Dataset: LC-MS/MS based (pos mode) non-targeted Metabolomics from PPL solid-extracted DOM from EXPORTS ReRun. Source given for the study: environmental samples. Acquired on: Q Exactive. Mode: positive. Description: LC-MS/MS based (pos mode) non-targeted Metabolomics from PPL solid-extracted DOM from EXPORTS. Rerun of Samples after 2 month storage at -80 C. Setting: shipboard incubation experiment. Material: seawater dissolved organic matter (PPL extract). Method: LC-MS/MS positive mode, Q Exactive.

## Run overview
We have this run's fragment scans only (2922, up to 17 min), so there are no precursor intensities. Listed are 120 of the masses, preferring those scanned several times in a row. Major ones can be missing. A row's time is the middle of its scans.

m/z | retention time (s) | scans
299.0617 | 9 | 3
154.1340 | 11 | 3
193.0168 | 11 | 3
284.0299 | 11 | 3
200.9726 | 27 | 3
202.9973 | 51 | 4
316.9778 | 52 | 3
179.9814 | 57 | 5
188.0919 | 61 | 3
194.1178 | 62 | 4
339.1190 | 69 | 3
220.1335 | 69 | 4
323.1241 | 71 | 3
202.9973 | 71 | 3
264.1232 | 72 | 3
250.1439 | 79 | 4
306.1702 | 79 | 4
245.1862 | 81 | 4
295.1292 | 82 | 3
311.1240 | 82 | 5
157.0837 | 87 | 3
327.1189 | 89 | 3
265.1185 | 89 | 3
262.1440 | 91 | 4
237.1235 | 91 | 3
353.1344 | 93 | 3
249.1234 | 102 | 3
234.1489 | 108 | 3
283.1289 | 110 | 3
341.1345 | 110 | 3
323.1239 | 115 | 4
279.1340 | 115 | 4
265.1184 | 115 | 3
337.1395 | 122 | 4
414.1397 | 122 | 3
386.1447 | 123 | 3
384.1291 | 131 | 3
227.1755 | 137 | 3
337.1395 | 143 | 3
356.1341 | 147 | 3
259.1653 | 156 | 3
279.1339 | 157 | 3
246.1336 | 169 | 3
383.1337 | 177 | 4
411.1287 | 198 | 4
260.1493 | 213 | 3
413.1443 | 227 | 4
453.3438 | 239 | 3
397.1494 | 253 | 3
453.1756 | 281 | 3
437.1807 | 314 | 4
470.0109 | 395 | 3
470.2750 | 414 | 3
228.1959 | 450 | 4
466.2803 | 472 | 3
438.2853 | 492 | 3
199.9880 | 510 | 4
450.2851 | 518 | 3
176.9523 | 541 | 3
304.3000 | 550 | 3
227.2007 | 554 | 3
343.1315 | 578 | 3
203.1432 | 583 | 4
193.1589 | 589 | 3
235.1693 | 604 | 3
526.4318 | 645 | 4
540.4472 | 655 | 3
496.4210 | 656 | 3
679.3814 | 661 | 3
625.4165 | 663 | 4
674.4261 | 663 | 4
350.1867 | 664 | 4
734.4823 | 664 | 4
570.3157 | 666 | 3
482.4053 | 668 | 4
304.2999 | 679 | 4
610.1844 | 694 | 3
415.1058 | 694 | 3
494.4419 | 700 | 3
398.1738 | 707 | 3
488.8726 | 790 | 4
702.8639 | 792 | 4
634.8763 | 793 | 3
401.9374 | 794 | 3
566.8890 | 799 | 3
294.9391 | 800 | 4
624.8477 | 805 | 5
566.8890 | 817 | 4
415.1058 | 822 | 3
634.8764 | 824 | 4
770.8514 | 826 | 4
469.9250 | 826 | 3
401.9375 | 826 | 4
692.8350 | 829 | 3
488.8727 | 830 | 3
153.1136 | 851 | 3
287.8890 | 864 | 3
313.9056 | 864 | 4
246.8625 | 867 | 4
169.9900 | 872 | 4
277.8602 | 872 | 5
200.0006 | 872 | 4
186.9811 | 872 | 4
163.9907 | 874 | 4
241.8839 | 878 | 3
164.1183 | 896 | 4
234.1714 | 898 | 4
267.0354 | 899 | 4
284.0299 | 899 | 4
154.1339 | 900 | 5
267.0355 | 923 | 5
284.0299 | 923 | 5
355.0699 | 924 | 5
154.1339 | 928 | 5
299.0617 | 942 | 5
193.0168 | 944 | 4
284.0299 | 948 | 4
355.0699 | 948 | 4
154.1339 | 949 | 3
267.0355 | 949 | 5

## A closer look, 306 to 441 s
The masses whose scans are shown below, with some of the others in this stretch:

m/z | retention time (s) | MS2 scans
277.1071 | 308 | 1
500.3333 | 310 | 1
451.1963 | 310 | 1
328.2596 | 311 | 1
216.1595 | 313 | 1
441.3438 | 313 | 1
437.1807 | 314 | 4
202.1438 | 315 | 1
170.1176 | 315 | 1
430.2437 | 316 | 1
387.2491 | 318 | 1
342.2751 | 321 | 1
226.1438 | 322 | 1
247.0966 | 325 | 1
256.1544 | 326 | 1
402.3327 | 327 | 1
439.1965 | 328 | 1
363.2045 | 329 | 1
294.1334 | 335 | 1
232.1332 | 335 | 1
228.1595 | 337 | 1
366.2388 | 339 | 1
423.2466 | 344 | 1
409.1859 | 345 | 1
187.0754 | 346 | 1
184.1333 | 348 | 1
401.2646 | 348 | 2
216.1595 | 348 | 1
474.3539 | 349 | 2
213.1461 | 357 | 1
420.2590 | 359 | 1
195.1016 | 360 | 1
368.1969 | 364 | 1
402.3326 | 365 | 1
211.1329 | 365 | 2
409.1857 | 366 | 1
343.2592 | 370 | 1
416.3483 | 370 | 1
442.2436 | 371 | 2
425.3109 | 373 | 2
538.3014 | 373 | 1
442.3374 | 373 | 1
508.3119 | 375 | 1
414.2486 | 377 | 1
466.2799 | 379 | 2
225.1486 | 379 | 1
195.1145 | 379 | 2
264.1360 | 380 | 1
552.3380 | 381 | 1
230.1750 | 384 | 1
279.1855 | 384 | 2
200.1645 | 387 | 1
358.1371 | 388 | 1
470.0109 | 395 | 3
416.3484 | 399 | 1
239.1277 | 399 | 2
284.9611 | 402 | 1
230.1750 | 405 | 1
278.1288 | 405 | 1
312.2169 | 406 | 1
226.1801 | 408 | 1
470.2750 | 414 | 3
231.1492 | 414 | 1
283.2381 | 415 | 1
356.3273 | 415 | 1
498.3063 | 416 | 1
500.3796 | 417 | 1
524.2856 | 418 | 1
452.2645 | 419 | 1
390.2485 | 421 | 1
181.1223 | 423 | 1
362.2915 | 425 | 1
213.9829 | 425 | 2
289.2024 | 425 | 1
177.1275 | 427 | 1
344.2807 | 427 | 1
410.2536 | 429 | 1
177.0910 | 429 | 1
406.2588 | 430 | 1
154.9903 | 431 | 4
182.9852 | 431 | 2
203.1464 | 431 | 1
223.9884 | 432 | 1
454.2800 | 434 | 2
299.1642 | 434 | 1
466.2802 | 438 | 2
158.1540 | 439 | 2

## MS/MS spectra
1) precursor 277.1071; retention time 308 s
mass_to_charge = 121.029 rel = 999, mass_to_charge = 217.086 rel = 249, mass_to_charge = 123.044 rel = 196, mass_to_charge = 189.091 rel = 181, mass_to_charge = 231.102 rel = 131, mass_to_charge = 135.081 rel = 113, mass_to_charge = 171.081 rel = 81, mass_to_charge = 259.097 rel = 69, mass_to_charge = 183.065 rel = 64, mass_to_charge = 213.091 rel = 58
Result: C15H17O5+; most likely C15H16O5 as [M+H]+. No structure assigned.
Peak formulas, by exact mass:
121.029: C7H5O2+
123.044: C7H7O2+
135.081: C9H11O+
171.081: C12H11O+
183.065: C9H11O4+
189.091: C12H13O2+
213.091: C14H13O2+
217.086: C13H13O3+
231.102: C14H15O3+
259.097: C15H15O4+

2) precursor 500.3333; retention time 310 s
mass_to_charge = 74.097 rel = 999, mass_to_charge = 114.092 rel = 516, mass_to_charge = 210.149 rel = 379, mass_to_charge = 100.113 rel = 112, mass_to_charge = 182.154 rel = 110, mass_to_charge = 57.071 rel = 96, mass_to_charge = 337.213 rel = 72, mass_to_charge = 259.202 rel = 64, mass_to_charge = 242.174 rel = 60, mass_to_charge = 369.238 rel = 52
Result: C25H46N3O7+; most likely C25H45N3O7 as [M+H]+. No structure assigned. Likely class: Fatty Acyls.
Peak formulas, by exact mass:
57.071: C4H9+
74.097: C4H12N+
100.113: C6H14N+
114.092: C6H12NO+
182.154: C11H20NO+
210.149: C12H20NO2+
259.202: C13H27N2O3+
337.213: C18H29N2O4+

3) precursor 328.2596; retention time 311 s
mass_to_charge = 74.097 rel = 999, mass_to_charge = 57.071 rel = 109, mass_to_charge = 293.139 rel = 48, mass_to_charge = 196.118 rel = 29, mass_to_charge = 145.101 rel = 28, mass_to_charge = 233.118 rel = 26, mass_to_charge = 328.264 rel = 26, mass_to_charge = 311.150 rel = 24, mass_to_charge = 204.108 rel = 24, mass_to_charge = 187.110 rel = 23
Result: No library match. Tentative formulas, best first: C17H34N3O3+, score 0.37. Fragments with one fitting formula: 74.097 C4H12N+, 57.071 C4H9+.

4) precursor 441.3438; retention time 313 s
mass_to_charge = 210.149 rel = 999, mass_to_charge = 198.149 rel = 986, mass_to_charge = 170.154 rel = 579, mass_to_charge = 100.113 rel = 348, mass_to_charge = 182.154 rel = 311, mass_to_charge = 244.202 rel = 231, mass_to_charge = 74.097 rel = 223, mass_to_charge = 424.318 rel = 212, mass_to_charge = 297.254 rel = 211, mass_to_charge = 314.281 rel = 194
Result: C23H45N4O4+; most likely C23H44N4O4 as [M+H]+. No structure assigned.
Peak formulas, by exact mass:
74.097: C4H12N+
100.113: C6H14N+
170.154: C10H20NO+
182.154: C11H20NO+
198.149: C11H20NO2+
210.149: C12H20NO2+
244.202: C12H26N3O2+
297.254: C17H33N2O2+
314.281: C17H36N3O2+
424.318: C23H42N3O4+

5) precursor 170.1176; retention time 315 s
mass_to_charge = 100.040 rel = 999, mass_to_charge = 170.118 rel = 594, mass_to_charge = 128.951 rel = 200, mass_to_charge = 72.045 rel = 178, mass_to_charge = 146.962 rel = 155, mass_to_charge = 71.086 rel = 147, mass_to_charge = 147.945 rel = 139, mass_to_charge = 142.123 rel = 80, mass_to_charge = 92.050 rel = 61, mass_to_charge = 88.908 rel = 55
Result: Ion formula C9H16NO2+; adduct and structure open. Possibly formed in the source.
Peak formulas, by exact mass:
71.086: C5H11+
72.045: C3H6NO+
92.050: C6H6N+
100.040: C4H6NO2+
142.123: C8H16NO+
170.118: precursor

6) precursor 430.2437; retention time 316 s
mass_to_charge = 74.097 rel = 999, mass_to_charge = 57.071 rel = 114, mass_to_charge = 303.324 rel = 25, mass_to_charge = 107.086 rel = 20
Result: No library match. Tentative formulas, best first: C21H36NO8+, score 0.62. Fragments with one fitting formula: 74.097 C4H12N+.

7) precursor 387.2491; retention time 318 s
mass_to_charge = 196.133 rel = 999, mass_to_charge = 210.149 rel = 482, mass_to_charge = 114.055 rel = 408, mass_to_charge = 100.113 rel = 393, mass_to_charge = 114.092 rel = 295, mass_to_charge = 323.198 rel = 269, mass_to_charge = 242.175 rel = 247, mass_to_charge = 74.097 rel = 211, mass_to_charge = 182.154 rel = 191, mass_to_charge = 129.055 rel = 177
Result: C19H35N2O6+; most likely C19H34N2O6 as [M+H]+. No structure assigned.
Peak formulas, by exact mass:
74.097: C4H12N+
100.113: C6H14N+
114.055: C5H8NO2+
114.092: C6H12NO+
129.055: C6H9O3+
182.154: C11H20NO+
196.133: C11H18NO2+
210.149: C12H20NO2+
242.175: C13H24NO3+
323.198: C17H27N2O4+

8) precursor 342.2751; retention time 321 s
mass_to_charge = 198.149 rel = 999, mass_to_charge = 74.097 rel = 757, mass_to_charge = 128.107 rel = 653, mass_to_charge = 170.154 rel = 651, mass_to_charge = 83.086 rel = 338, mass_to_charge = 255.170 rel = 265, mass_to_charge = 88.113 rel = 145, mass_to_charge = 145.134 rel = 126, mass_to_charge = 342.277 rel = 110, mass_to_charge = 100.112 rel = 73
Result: C18H36N3O3+; most likely C18H35N3O3 as [M+H]+. No structure assigned.
Peak formulas, by exact mass:
74.097: C4H12N+
83.086: C6H11+
88.113: C5H14N+
100.112: C6H14N+
128.107: C7H14NO+
145.134: C7H17N2O+
170.154: C10H20NO+
198.149: C11H20NO2+
255.170: C13H23N2O3+
342.277: precursor

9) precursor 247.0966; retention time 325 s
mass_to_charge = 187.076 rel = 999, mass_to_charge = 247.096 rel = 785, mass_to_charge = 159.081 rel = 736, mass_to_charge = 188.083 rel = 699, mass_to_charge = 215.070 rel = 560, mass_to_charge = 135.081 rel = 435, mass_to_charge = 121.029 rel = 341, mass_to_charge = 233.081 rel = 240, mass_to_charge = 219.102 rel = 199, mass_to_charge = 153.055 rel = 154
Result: Ion formula C14H15O4+; adduct and structure open. Possibly formed in the source.
Peak formulas, by exact mass:
121.029: C7H5O2+
135.081: C9H11O+
153.055: C8H9O3+
159.081: C11H11O+
187.076: C12H11O2+
188.083: C12H12O2+•
215.070: C13H11O3+
219.102: C13H15O3+
233.081: C13H13O4+
247.096: precursor

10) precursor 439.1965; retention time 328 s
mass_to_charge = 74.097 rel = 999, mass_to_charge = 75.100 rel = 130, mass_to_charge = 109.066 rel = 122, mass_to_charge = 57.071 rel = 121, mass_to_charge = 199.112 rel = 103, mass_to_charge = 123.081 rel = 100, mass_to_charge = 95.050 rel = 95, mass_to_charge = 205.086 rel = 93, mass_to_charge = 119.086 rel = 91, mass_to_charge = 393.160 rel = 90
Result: Tentative composition C22H31O9+. This ion alone may not settle the call. Some main peaks are unassigned, so the spectrum may be mixed.

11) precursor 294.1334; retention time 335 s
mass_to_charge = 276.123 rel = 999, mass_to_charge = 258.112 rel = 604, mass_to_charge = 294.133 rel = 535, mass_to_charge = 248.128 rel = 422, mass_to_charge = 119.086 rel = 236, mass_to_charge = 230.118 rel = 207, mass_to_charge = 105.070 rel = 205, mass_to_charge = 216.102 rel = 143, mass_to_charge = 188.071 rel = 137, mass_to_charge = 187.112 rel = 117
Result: C15H20NO5+; most likely C15H19NO5 as [M+H]+. No structure assigned.
Peak formulas, by exact mass:
105.070: C8H9+
119.086: C9H11+
187.112: C13H15O+
188.071: C11H10NO2+
216.102: C13H14NO2+
230.118: C14H16NO2+
248.128: C14H18NO3+
258.112: C15H16NO3+
276.123: C15H18NO4+
294.133: precursor

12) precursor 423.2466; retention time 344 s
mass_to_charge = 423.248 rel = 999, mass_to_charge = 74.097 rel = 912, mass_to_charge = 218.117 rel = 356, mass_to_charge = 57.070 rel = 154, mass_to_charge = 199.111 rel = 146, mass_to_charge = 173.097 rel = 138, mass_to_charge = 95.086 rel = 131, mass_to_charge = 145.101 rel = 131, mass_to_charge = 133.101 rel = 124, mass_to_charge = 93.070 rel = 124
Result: [M+Na]+ of C20H36N2O6; a weak lead is COC(=O)CCCCCNC(=O)CCCCC(=O)NCCCCCC(=O)OC or something close to it. Likely class: Fatty Acyls. This ion alone may not settle the call.
Peak formulas, by exact mass:
57.070: C4H9+
74.097: C4H12N+
93.070: C7H9+
95.086: C7H11+
133.101: C10H13+
145.101: C11H13+
173.097: C12H13O+
199.111: C12H16NaO+
423.248: precursor

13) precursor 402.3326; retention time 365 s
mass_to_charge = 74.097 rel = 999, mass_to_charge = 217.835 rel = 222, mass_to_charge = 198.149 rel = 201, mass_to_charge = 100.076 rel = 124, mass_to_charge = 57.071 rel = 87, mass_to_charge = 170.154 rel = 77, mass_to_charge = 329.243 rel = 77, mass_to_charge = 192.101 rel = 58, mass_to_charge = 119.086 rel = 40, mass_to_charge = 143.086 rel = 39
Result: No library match. Tentative formulas, best first: C21H44N3O4+, score 0.13. Fragments with one fitting formula: 170.154 C10H20NO+, 100.076 C5H10NO+, 74.097 C4H12N+.

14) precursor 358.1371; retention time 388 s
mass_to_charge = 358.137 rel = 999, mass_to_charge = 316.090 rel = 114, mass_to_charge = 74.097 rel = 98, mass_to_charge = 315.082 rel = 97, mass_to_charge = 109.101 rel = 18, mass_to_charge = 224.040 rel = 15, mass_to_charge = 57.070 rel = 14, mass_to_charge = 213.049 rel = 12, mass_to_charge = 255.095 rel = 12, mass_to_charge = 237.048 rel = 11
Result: C22H20N3S+; most likely C22H19N3S as [M+H]+. No structure assigned.

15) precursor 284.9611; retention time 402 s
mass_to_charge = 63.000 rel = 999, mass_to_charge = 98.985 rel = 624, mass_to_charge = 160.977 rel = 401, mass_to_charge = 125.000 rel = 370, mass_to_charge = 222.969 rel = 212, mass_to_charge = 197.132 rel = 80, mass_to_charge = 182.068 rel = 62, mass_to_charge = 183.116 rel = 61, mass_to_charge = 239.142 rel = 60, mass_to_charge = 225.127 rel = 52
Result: Tentatively Tris(2-chloroethyl) phosphate, O=P(OCCCl)(OCCCl)OCCCl (C6H12Cl3O4P, [M+H]+).
Ranked candidates for C6H12Cl3O4P [M+H]+:
0.69 Tris(2-chloroethyl) phosphate, O=P(OCCCl)(OCCCl)OCCCl
0.31 other

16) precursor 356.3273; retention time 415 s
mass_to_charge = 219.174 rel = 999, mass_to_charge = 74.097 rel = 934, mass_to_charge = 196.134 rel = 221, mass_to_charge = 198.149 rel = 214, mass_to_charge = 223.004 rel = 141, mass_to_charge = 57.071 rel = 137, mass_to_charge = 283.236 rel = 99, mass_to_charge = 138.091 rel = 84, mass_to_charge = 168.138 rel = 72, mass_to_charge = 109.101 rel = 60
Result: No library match. Tentative formulas, best first: C20H42N3O2+, score 0.18. Fragments with one fitting formula: 168.138 C10H18NO+, 138.091 C8H12NO+, 109.101 C8H13+, 74.097 C4H12N+.

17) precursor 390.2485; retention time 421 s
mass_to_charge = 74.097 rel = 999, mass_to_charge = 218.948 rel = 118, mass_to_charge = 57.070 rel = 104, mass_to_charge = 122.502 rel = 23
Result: Tentative composition C19H36NO7+.
Peak formulas, by exact mass:
57.070: C4H9+
74.097: C4H12N+

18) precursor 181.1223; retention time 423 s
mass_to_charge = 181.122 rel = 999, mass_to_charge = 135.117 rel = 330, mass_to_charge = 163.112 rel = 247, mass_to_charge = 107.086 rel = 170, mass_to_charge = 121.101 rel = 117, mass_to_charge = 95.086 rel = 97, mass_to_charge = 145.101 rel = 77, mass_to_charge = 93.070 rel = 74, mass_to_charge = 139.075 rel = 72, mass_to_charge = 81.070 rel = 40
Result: [M+H]+ of C11H16O2, probably Dihydroactinidiolide, CC1(C)CCCC2(C)OC(=O)C=C12. Likely class: Benzofurans.
Peak formulas, by exact mass:
81.070: C6H9+
93.070: C7H9+
95.086: C7H11+
107.086: C8H11+
121.101: C9H13+
135.117: C10H15+
139.075: C8H11O2+
145.101: C11H13+
163.112: C11H15O+
181.122: precursor
Ranked candidates for C11H16O2 [M+H]+:
0.83 Dihydroactinidiolide, CC1(C)CCCC2(C)OC(=O)C=C12
0.17 other

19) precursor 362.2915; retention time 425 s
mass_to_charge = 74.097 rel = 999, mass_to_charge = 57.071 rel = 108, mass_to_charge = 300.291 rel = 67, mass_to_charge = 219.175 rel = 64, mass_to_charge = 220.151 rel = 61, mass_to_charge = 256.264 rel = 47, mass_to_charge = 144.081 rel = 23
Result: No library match. Formula: undetermined. Fragments with one fitting formula: 74.097 C4H12N+.

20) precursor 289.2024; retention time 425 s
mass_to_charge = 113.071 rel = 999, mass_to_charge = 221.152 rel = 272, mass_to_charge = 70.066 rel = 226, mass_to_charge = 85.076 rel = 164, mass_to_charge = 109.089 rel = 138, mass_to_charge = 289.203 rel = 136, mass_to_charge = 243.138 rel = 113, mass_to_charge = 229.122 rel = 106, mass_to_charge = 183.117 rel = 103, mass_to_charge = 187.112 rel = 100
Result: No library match. Tentative formulas, best first: C16H25N4O+, score 0.33. Fragments with one fitting formula: 113.071 C5H9N2O+, 85.076 C4H9N2+.

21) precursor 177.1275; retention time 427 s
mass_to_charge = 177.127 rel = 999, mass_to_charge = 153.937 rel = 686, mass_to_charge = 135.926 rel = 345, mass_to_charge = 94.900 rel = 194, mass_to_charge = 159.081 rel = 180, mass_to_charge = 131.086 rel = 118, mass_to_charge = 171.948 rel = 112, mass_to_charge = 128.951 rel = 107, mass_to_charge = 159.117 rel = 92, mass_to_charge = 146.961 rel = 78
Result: C12H17O+; most likely C12H16O as [M+H]+. No structure assigned. Some main peaks are unassigned, so the spectrum may be mixed.

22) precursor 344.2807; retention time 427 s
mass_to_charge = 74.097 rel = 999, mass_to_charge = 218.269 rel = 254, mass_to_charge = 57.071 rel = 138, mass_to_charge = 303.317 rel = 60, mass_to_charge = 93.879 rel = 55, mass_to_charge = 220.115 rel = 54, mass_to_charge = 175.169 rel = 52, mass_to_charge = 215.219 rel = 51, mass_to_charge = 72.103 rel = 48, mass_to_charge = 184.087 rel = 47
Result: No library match. Tentative formulas, best first: C19H38NO4+, score 0.15. Fragments with one fitting formula: 74.097 C4H12N+.

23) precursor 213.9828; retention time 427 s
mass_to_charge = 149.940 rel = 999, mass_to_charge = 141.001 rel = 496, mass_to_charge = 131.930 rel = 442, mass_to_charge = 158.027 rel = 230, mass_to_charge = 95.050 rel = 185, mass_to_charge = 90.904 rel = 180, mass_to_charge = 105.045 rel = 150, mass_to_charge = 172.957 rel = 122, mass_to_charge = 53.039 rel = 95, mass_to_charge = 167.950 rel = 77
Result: Reads as inorganic or metal-containing ion. A better scan would help confirm this.

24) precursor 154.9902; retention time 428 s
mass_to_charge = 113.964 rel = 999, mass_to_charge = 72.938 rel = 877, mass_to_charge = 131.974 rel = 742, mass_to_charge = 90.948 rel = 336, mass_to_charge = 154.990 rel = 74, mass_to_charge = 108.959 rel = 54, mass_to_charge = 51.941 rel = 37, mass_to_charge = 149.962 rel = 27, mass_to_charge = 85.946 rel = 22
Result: Reads as inorganic or metal-containing ion.

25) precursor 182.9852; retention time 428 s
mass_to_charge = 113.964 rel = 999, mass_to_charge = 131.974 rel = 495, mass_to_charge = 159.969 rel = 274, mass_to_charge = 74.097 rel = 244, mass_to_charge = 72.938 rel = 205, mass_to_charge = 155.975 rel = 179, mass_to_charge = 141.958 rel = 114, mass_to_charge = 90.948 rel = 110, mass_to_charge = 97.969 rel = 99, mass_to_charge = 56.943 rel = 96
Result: Reads as inorganic or metal-containing ion.

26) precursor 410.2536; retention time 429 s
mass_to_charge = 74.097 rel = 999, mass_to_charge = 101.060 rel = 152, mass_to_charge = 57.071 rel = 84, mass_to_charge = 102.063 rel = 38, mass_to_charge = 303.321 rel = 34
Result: Tentative composition C22H36NO6+.
Peak formulas, by exact mass:
57.071: C4H9+
74.097: C4H12N+
101.060: C5H9O2+
Ranked candidates for C22H35NO6 [M+H]+:
0.28 CCCCNC(=O)C1OC2OC3(CCCCC3)OC2C2OC3(CCCCC3)OC12
0.72 other

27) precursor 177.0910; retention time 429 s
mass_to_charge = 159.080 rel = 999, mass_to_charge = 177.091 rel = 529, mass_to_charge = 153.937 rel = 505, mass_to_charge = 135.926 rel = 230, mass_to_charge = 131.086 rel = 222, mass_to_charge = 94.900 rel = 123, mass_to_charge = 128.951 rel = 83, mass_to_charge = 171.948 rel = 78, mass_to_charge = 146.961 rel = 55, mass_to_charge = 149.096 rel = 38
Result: C11H13O2+; most likely C11H12O2 as [M+H]+. No structure assigned.
Peak formulas, by exact mass:
131.086: C10H11+
159.080: C11H11O+
177.091: precursor

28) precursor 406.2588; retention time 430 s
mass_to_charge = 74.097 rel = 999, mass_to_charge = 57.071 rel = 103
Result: C23H36NO5+; most likely C23H35NO5 as [M+H]+. No structure assigned.
Peak formulas, by exact mass:
57.071: C4H9+
74.097: C4H12N+

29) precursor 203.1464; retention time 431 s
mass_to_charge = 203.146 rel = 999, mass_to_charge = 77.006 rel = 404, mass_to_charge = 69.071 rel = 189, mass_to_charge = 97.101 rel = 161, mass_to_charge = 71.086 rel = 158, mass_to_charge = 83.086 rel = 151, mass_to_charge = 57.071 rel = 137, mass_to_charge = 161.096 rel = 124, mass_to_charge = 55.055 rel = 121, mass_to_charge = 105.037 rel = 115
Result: Tentative composition C11H23OS+.
Peak formulas, by exact mass:
55.055: C4H7+
57.071: C4H9+
69.071: C5H9+
71.086: C5H11+
77.006: C2H5OS+
83.086: C6H11+
97.101: C7H13+
105.037: C4H9OS+
203.146: precursor
Ranked candidates for C11H22OS [M+H]+:
0.17 CCCCCCCCCCC=S=O (in silico)
0.83 other

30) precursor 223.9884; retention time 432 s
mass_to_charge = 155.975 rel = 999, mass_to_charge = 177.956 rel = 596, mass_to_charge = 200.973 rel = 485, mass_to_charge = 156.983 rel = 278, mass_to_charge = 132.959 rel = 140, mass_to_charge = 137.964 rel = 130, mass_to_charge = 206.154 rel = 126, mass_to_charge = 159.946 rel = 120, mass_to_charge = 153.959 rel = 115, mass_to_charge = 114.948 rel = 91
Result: Reads as inorganic or metal-containing ion.

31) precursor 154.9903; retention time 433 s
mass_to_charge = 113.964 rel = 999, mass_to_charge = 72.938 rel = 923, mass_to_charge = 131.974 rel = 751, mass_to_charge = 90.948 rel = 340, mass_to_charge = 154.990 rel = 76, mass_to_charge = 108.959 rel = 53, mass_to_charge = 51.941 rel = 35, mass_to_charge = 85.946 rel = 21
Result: Reads as inorganic or metal-containing ion.

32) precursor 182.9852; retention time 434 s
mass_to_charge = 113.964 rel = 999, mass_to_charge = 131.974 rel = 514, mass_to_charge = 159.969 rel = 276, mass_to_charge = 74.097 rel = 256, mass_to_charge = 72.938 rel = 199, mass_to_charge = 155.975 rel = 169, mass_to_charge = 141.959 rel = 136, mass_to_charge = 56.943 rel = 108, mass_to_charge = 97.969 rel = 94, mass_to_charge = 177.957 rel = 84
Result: Reads as inorganic or metal-containing ion.

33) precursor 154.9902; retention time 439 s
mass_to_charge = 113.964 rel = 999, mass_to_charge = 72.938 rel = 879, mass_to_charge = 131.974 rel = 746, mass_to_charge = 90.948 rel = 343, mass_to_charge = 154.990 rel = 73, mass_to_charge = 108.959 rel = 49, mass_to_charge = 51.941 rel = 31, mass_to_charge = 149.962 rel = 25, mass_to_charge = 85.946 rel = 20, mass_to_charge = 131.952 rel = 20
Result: Reads as inorganic or metal-containing ion.

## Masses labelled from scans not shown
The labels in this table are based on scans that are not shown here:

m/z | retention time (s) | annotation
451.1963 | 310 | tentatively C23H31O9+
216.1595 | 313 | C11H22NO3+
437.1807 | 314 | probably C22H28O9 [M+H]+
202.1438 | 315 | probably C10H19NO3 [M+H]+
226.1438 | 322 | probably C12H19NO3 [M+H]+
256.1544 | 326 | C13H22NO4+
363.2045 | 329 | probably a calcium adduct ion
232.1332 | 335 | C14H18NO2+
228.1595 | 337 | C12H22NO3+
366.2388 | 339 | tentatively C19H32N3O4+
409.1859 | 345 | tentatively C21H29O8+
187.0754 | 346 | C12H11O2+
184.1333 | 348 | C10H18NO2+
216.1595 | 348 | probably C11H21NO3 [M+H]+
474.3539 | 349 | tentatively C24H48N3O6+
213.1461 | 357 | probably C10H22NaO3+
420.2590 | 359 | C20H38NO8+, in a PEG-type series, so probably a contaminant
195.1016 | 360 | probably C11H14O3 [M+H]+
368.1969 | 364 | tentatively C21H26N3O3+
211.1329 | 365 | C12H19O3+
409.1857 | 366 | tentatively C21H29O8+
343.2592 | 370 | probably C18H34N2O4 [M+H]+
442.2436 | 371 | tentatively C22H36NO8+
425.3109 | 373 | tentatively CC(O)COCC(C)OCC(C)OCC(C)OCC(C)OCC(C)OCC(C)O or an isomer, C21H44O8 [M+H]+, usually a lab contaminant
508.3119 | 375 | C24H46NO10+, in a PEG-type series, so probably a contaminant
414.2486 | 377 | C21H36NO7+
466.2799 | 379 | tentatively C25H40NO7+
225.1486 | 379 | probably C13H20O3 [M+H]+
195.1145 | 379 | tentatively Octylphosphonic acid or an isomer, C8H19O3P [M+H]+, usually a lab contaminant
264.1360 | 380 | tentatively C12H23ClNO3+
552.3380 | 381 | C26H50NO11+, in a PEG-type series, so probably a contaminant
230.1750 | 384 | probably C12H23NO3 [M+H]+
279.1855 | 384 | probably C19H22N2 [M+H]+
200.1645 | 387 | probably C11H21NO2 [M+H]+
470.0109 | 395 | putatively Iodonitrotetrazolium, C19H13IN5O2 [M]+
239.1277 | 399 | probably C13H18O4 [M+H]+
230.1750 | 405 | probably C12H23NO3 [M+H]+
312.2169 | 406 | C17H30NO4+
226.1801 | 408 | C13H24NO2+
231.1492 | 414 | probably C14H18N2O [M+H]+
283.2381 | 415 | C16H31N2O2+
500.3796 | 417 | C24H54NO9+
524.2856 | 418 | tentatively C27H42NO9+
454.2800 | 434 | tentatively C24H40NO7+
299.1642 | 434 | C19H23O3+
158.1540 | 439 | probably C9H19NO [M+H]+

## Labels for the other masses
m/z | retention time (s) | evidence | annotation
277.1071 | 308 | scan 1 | probably C15H16O5 [M+H]+
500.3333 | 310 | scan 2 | probably C25H45N3O7 [M+H]+
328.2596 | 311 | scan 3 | no label
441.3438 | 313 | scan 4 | probably C23H44N4O4 [M+H]+
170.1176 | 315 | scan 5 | C9H16NO2+
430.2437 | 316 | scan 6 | no label
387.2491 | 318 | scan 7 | probably C19H34N2O6 [M+H]+
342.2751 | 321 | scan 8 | probably C18H35N3O3 [M+H]+
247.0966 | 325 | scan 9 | C14H15O4+
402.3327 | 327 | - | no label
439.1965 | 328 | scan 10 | tentatively C22H31O9+ (the spectrum may be mixed)
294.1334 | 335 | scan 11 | probably C15H19NO5 [M+H]+
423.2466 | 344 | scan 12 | tentatively COC(=O)CCCCCNC(=O)CCCCC(=O)NCCCCCC(=O)OC or an isomer, C20H36N2O6 [M+Na]+, usually a lab contaminant
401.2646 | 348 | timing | probably [M+H]+ of the molecule that gives 423.2466 (tentatively COC(=O)CCCCCNC(=O)CCCCC(=O)NCCCCCC(=O)OC or an isomer), usually a lab contaminant
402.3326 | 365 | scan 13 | no label
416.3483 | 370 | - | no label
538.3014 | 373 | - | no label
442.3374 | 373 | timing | probably [M+NH4]+ of the molecule that gives 425.3109 (tentatively CC(O)COCC(C)OCC(C)OCC(C)OCC(C)OCC(C)OCC(C)O or an isomer), usually a lab contaminant
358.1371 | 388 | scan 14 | probably C22H19N3S [M+H]+
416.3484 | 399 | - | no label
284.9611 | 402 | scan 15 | tentatively Tris(2-chloroethyl) phosphate, C6H12Cl3O4P [M+H]+, usually a lab contaminant
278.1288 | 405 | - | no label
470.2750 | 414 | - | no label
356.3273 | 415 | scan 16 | no label
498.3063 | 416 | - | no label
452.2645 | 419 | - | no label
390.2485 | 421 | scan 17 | tentatively C19H36NO7+
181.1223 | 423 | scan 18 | likely Dihydroactinidiolide, C11H16O2 [M+H]+
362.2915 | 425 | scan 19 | no label
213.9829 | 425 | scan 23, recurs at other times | probably an inorganic or metal-containing ion (perhaps background, or a peak's tail)
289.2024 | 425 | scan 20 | no label
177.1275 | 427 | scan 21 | probably C12H16O [M+H]+ (the spectrum may be mixed)
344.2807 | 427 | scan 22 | no label
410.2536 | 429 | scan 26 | tentatively C22H36NO6+
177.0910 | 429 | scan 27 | probably C11H12O2 [M+H]+
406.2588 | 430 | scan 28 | probably C23H35NO5 [M+H]+
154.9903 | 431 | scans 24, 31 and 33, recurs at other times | probably an inorganic or metal-containing ion (perhaps background, or a peak's tail)
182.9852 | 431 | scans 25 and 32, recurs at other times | probably an inorganic or metal-containing ion (perhaps background, or a peak's tail)
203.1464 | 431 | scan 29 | tentatively C11H23OS+
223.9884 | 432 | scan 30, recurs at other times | probably an inorganic or metal-containing ion (perhaps background, or a peak's tail)
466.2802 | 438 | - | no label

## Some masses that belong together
- At 344 s, 2 masses probably come from one molecule, tentatively COC(=O)CCCCCNC(=O)CCCCC(=O)NCCCCCC(=O)OC or an isomer (C20H36N2O6), usually a lab contaminant: 423.2466 [M+Na]+ and 401.2646 [M+H]+.
- At 373 s, 2 masses probably come from one molecule, tentatively CC(O)COCC(C)OCC(C)OCC(C)OCC(C)OCC(C)OCC(C)O or an isomer (C21H44O8), usually a lab contaminant: 425.3109 [M+H]+ and 442.3374 [M+NH4]+.